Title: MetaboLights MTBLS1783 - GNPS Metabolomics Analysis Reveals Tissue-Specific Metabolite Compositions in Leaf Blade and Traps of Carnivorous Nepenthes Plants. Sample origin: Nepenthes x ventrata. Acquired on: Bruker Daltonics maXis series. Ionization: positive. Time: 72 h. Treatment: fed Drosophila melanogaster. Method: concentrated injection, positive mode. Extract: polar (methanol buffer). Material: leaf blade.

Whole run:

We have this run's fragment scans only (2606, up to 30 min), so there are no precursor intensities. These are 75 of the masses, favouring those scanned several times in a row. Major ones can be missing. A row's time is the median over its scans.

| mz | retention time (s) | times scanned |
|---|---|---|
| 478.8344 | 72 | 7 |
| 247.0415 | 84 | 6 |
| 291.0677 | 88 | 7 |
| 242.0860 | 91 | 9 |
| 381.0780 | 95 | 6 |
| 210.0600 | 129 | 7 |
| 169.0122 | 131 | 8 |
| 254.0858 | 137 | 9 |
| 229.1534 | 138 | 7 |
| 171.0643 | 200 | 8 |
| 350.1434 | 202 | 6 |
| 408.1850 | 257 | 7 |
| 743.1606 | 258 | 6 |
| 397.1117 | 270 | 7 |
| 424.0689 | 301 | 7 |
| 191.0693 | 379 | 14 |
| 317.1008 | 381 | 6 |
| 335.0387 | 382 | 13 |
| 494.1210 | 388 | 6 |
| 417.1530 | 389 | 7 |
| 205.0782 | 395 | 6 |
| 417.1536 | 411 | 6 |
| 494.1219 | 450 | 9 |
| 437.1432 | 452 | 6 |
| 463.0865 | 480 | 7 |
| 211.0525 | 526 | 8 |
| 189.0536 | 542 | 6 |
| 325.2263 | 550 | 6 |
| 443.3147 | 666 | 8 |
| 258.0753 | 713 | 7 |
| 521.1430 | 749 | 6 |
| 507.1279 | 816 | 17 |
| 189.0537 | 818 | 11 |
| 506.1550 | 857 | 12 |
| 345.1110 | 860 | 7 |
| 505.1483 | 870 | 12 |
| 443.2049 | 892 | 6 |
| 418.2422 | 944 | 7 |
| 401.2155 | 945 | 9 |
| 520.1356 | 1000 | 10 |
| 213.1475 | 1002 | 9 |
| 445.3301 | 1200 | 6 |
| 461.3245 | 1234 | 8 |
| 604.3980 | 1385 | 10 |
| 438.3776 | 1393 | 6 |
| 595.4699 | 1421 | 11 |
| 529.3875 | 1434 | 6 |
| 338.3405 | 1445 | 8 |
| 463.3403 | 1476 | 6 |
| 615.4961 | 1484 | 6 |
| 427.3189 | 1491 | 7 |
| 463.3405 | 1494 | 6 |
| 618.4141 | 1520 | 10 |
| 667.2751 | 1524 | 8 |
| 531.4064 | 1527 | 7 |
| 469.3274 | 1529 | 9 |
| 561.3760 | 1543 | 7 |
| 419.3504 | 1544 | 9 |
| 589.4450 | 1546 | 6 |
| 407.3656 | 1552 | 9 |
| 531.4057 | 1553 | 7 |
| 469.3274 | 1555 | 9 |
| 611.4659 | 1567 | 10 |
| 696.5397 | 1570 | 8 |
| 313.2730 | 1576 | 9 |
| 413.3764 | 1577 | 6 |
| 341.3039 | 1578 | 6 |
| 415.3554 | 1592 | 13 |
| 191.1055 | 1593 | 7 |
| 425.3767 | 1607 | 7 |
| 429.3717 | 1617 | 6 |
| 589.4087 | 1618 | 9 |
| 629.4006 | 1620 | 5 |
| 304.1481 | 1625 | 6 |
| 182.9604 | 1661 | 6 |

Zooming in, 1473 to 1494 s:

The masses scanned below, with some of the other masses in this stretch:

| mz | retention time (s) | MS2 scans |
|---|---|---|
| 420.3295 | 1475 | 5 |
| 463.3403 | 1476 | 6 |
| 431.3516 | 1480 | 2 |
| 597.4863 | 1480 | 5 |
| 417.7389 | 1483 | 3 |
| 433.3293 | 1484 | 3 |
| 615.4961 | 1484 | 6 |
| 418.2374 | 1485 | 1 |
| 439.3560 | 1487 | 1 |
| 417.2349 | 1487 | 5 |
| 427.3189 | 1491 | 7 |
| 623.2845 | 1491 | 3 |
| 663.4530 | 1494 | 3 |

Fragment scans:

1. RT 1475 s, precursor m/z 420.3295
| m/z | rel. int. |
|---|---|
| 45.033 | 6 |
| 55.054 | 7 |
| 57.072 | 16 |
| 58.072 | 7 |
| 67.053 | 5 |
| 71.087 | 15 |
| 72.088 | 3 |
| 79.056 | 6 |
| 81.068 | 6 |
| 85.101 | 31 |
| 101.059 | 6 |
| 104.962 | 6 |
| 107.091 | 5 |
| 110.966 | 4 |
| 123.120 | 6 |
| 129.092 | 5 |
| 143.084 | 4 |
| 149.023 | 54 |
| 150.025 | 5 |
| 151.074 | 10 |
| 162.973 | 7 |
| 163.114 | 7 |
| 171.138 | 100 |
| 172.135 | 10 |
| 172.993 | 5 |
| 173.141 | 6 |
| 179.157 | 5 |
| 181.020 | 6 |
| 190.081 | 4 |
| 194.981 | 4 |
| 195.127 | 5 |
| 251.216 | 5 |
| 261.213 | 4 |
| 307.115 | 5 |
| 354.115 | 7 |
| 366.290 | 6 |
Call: Best ion formula, uncertain: C22H46NO6+. (p = 0.57).
Fragment ions:
171.138 C10H19O2+
101.059 C5H9O2+
85.101 C6H13+
67.053 C5H7+
55.054 C4H7+
45.033 C2H5O+
Candidates for C22H42O6 [M+NH4]+, with the chance of each:
Triethylene glycol bis(2-ethylhexanoate), CCCCC(CC)C(=O)OCCOCCOCCOC(=O)C(CC)CCCC (0.14)
Span 40, CCCCCCCCCCCCCCCC(=O)OCC(O)C1OCC(O)C1O (0.12)
other (0.74)

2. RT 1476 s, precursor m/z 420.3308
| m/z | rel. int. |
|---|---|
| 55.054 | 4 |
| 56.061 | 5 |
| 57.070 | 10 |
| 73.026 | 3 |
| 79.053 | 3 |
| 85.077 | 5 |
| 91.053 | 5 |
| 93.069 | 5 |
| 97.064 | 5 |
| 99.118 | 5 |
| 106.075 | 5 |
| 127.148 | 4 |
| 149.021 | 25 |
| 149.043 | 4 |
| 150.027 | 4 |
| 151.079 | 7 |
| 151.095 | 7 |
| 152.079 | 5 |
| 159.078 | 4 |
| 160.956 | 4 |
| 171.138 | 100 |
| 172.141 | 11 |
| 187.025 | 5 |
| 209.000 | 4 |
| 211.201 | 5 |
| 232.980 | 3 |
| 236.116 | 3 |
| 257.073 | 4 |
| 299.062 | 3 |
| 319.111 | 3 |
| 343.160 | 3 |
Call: [M+NH4]+ of C22H42O6; a weak lead is Span 40, CCCCCCCCCCCCCCCC(=O)OCC(O)C1OCC(O)C1O or something close to it. (p = 0.58).
Fragment ions:
171.138 C10H19O2+
127.148 C9H19+
97.064 C6H9O+
93.069 C7H9+
57.070 C4H9+

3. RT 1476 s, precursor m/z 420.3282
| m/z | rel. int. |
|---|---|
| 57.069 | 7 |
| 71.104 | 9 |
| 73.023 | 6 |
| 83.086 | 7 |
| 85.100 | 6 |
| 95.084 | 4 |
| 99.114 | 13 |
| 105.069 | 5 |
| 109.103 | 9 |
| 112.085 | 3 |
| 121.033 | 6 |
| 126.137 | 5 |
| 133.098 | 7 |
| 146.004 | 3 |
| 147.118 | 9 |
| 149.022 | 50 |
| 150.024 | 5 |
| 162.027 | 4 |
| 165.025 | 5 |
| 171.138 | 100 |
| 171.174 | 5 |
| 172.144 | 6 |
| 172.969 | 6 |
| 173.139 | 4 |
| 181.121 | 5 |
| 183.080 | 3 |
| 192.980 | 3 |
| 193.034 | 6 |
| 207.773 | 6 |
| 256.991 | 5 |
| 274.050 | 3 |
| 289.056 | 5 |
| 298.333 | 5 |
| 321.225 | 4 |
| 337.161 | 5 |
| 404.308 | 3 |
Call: [M+NH4]+ of C22H42O6; a weak lead is Span 40, CCCCCCCCCCCCCCCC(=O)OCC(O)C1OCC(O)C1O or something close to it. A better scan would help confirm this. (p = 0.54).
Fragment ions:
321.225 C16H33O6+
181.121 C11H17O2+
171.174 C11H23O+
171.138 C10H19O2+
105.069 C8H9+
95.084 C7H11+
83.086 C6H11+
57.069 C4H9+

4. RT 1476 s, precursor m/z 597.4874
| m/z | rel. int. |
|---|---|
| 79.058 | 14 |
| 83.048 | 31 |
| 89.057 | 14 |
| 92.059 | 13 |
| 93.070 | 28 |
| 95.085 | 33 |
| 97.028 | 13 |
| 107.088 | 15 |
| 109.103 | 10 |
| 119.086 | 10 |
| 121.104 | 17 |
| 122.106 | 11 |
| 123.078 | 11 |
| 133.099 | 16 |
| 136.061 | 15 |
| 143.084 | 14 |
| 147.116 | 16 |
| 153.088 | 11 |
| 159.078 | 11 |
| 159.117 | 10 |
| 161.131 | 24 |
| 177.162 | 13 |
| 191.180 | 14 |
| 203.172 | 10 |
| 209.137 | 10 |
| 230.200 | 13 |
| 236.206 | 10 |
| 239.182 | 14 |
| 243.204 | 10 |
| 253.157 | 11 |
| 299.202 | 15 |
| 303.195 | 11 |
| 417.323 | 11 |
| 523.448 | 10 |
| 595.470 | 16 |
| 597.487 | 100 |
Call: Ion formula C39H65O4+; adduct and structure open. A better scan would help confirm this.

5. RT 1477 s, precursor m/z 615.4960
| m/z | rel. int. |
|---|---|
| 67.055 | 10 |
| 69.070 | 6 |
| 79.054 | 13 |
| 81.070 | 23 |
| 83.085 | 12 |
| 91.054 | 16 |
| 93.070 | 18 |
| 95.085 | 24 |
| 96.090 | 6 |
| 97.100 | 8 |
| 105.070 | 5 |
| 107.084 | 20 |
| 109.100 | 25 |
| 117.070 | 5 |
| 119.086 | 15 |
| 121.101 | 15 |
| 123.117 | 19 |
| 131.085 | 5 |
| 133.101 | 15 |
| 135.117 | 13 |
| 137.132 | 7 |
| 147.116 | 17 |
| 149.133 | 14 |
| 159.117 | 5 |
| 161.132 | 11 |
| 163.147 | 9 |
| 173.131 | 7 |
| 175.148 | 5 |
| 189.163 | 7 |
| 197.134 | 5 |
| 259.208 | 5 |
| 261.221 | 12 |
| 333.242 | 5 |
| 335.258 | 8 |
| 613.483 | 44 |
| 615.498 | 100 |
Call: Ion formula C39H67O5+; adduct and structure open. (p = 0.99). Class: Glycerolipids.
Fragment ions:
615.498 precursor
335.258 C21H35O3+
333.242 C21H33O3+
261.221 C18H29O+
189.163 C14H21+
175.148 C13H19+
163.147 C12H19+
161.132 C12H17+
159.117 C12H15+
147.116 C11H15+
137.132 C10H17+
135.117 C10H15+
133.101 C10H13+
131.085 C10H11+
123.117 C9H15+
121.101 C9H13+
119.086 C9H11+
117.070 C9H9+
109.100 C8H13+
107.084 C8H11+
105.070 C8H9+
97.100 C7H13+
95.085 C7H11+
93.070 C7H9+
91.054 C7H7+
83.085 C6H11+
81.070 C6H9+
79.054 C6H7+
69.070 C5H9+

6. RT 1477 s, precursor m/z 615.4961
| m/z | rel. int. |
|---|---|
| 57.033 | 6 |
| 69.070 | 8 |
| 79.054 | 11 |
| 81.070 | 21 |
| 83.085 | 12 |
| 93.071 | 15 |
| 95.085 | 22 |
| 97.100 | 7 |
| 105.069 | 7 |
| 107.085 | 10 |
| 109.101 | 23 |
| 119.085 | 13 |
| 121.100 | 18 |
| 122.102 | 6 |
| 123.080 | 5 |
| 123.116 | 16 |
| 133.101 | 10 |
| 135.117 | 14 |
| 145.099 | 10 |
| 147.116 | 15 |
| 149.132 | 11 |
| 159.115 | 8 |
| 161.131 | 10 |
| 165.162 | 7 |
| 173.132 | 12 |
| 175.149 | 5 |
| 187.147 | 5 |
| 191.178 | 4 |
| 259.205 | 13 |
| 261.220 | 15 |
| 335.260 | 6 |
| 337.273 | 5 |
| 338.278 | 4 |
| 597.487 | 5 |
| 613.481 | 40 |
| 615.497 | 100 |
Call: Ion formula C39H67O5+; adduct and structure open. (p = 0.99). Class: Glycerolipids.
Fragment ions:
615.497 precursor
597.487 C39H65O4+
337.273 C21H37O3+
261.220 C18H29O+
259.205 C18H27O+
187.147 C14H19+
173.132 C13H17+
161.131 C12H17+
149.132 C11H17+
147.116 C11H15+
135.117 C10H15+
133.101 C10H13+
123.116 C9H15+
123.080 C8H11O+
121.100 C9H13+
119.085 C9H11+
109.101 C8H13+
107.085 C8H11+
105.069 C8H9+
97.100 C7H13+
95.085 C7H11+
83.085 C6H11+
81.070 C6H9+
79.054 C6H7+
69.070 C5H9+
57.033 C3H5O+

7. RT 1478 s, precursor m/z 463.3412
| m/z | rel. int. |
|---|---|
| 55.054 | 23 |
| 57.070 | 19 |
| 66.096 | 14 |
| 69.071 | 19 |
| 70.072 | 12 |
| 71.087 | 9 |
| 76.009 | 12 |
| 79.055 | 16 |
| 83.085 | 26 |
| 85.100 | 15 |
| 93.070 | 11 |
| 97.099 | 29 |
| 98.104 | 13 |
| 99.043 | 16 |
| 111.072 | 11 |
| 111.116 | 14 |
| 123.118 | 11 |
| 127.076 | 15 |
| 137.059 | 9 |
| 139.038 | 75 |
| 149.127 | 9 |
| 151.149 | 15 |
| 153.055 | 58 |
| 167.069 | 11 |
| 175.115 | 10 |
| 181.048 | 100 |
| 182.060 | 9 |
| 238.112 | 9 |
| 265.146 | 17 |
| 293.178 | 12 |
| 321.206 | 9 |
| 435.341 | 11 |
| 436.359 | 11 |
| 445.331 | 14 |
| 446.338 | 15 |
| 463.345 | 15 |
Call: Ion formula C28H47O5+; adduct and structure open. (p = 0.98).
Fragment ions:
463.345 precursor
446.338 C28H46O4+•
445.331 C28H45O4+
321.206 C19H29O4+
167.069 C9H11O3+
153.055 C8H9O3+
151.149 C11H19+
139.038 C7H7O3+
137.059 C8H9O2+
111.116 C8H15+
93.070 C7H9+
85.100 C6H13+
83.085 C6H11+
79.055 C6H7+
57.070 C4H9+
55.054 C4H7+

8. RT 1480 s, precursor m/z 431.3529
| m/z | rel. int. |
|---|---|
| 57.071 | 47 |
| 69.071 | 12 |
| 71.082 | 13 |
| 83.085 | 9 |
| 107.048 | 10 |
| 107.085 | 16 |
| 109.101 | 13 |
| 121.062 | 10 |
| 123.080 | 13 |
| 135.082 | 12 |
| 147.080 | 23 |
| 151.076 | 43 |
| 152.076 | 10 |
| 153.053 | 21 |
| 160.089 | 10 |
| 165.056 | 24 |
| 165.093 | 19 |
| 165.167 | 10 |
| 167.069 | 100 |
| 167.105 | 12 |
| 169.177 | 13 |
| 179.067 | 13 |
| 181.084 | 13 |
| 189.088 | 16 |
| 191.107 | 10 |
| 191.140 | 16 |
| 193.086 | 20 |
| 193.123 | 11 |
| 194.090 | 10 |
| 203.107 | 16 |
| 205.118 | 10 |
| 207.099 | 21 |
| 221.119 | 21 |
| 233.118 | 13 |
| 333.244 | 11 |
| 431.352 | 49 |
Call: Low-mass fragments fit 109.101 C8H13+, 107.085 C8H11+, 83.085 C6H11+.

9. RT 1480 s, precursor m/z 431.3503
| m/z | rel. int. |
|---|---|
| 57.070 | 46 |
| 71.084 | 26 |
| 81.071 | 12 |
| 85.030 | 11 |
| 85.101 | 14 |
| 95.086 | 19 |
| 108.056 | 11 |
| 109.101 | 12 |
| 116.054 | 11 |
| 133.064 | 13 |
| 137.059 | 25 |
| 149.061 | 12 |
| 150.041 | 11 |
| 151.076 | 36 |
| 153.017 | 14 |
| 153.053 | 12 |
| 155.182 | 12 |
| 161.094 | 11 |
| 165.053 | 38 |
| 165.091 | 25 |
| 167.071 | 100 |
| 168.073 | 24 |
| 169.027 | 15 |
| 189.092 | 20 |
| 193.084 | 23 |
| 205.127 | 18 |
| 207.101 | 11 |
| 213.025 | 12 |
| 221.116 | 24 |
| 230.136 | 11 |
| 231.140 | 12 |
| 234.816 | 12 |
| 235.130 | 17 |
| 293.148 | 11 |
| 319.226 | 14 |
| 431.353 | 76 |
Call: Best ion formula, uncertain: C28H47O3+.

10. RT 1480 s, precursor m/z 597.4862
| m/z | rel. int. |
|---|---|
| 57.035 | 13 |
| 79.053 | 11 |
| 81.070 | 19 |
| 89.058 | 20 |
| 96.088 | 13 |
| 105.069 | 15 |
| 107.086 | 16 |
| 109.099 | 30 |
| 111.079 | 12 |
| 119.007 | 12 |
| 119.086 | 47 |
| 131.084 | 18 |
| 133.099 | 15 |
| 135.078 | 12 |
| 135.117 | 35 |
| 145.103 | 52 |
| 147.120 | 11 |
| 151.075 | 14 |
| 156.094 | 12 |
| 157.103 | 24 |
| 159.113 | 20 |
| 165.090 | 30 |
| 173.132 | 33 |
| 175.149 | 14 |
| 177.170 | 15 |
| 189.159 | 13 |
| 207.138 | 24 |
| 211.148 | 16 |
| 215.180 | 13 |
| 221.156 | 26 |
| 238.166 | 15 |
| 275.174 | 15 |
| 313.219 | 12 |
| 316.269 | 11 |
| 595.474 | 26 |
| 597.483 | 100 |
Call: Best ion formula, uncertain: C39H65O4+.

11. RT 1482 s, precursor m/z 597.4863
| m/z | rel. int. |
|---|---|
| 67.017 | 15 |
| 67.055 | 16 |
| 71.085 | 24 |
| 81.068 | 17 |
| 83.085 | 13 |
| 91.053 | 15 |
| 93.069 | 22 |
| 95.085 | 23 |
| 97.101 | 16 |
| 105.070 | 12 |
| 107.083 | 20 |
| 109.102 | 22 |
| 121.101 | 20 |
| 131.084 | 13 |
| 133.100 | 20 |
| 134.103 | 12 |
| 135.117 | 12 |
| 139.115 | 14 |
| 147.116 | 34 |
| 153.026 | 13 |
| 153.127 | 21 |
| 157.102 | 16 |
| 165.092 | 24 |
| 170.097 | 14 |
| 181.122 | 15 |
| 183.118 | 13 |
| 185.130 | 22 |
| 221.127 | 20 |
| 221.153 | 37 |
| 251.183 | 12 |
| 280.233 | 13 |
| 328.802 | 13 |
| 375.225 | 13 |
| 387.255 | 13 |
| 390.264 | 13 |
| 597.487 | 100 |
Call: Best ion formula, uncertain: C39H65O4+.

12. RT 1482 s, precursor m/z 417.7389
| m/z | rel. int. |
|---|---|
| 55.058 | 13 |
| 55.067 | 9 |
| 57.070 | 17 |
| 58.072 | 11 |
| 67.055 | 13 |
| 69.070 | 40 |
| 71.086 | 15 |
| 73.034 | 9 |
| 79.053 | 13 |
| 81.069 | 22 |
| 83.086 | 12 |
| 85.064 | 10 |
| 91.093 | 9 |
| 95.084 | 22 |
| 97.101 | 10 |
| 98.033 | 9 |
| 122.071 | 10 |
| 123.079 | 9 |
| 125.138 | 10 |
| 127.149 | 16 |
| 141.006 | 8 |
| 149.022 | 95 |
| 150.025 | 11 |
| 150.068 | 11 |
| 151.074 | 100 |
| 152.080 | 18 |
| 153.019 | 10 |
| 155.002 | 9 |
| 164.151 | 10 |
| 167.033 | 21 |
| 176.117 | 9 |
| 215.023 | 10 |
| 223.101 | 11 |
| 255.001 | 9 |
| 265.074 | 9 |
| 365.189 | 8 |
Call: Low-mass fragments fit 122.071 C6H8N3+, 97.101 C7H13+, 85.064 C5H9O+, 83.086 C6H11+, 81.069 C6H9+, 69.070 C5H9+, 67.055 C5H7+, 57.070 C4H9+.

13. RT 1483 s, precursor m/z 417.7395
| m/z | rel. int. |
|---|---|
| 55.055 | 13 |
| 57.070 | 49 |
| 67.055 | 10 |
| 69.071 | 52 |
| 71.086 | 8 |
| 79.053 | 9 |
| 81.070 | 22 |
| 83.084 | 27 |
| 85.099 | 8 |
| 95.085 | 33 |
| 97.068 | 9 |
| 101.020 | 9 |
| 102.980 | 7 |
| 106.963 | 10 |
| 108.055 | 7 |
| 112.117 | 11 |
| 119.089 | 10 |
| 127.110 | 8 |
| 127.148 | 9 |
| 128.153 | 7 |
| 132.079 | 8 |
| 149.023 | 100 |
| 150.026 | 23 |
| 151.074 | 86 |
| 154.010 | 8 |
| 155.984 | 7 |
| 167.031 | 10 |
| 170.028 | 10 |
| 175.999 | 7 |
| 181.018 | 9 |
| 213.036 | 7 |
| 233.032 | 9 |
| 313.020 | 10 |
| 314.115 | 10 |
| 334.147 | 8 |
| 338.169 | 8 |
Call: Low-mass fragments fit 127.148 C9H19+, 108.055 C5H6N3+, 95.085 C7H11+, 81.070 C6H9+, 71.086 C5H11+, 57.070 C4H9+.

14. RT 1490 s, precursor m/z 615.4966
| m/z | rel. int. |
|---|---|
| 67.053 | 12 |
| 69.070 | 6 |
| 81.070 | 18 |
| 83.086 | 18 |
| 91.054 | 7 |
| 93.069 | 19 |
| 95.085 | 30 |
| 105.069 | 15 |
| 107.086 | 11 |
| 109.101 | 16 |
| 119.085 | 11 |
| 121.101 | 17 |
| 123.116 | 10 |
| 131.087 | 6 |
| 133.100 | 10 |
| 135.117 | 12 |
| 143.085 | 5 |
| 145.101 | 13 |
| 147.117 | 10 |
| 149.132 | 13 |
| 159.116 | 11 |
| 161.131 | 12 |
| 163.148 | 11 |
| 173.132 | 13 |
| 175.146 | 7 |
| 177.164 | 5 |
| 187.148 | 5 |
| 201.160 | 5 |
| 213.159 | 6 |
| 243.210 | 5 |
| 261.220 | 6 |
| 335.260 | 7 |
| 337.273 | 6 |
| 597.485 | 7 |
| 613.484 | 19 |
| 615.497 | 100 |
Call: C39H67O5+; most likely C39H66O5 as [M+H]+. No structure assigned. (p = 0.95). Class: Glycerolipids.
Fragment ions:
615.497 precursor
597.485 C39H65O4+
337.273 C21H37O3+
261.220 C18H29O+
243.210 C18H27+
187.148 C14H19+
177.164 C13H21+
173.132 C13H17+
163.148 C12H19+
161.131 C12H17+
159.116 C12H15+
149.132 C11H17+
147.117 C11H15+
145.101 C11H13+
143.085 C11H11+
135.117 C10H15+
133.100 C10H13+
123.116 C9H15+
121.101 C9H13+
119.085 C9H11+
109.101 C8H13+
107.086 C8H11+
105.069 C8H9+
95.085 C7H11+
93.069 C7H9+
91.054 C7H7+
83.086 C6H11+
81.070 C6H9+
69.070 C5H9+

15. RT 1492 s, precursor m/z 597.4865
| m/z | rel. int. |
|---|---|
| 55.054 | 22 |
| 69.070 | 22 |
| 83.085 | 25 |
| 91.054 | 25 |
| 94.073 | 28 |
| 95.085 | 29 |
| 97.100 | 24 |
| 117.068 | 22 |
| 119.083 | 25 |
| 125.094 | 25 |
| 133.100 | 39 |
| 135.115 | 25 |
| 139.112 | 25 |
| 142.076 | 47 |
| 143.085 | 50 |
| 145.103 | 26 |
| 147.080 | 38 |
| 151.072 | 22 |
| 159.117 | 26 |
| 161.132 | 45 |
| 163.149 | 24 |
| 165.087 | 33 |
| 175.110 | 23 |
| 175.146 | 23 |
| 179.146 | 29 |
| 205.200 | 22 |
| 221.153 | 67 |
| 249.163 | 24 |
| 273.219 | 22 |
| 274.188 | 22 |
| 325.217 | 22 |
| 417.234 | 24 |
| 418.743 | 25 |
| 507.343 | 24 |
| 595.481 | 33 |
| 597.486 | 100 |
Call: Elutes with scan 14, and the two masses fit one molecule, C39H66O5, as [M+H]+ there and [M+H-H2O]+ here. That would make the ion C39H65O4+.

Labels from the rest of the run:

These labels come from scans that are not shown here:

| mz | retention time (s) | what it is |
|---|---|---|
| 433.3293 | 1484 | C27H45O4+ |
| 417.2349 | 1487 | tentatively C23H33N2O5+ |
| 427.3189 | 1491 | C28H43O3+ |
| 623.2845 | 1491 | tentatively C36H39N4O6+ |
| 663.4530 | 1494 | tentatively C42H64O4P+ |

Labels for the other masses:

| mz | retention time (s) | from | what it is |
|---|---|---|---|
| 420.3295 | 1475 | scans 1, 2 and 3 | tentatively Span 40 or an isomer, C22H42O6 [M+NH4]+, usually a lab contaminant |
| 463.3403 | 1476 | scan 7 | C28H47O5+ |
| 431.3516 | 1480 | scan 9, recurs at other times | tentatively C28H47O3+ (perhaps background, or a peak's tail) |
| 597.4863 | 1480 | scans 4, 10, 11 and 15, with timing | probably [M+H-H2O]+ of the molecule that gives 615.4961 (C39H66O5) |
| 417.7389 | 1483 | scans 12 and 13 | not assigned |
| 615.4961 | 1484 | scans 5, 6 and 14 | probably C39H66O5 [M+H]+ |
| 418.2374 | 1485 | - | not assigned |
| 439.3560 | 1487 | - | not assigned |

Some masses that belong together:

- At 1484 s, 2 masses probably come from one molecule, C39H66O5: 615.4961 [M+H]+ and 597.4863 [M+H-H2O]+.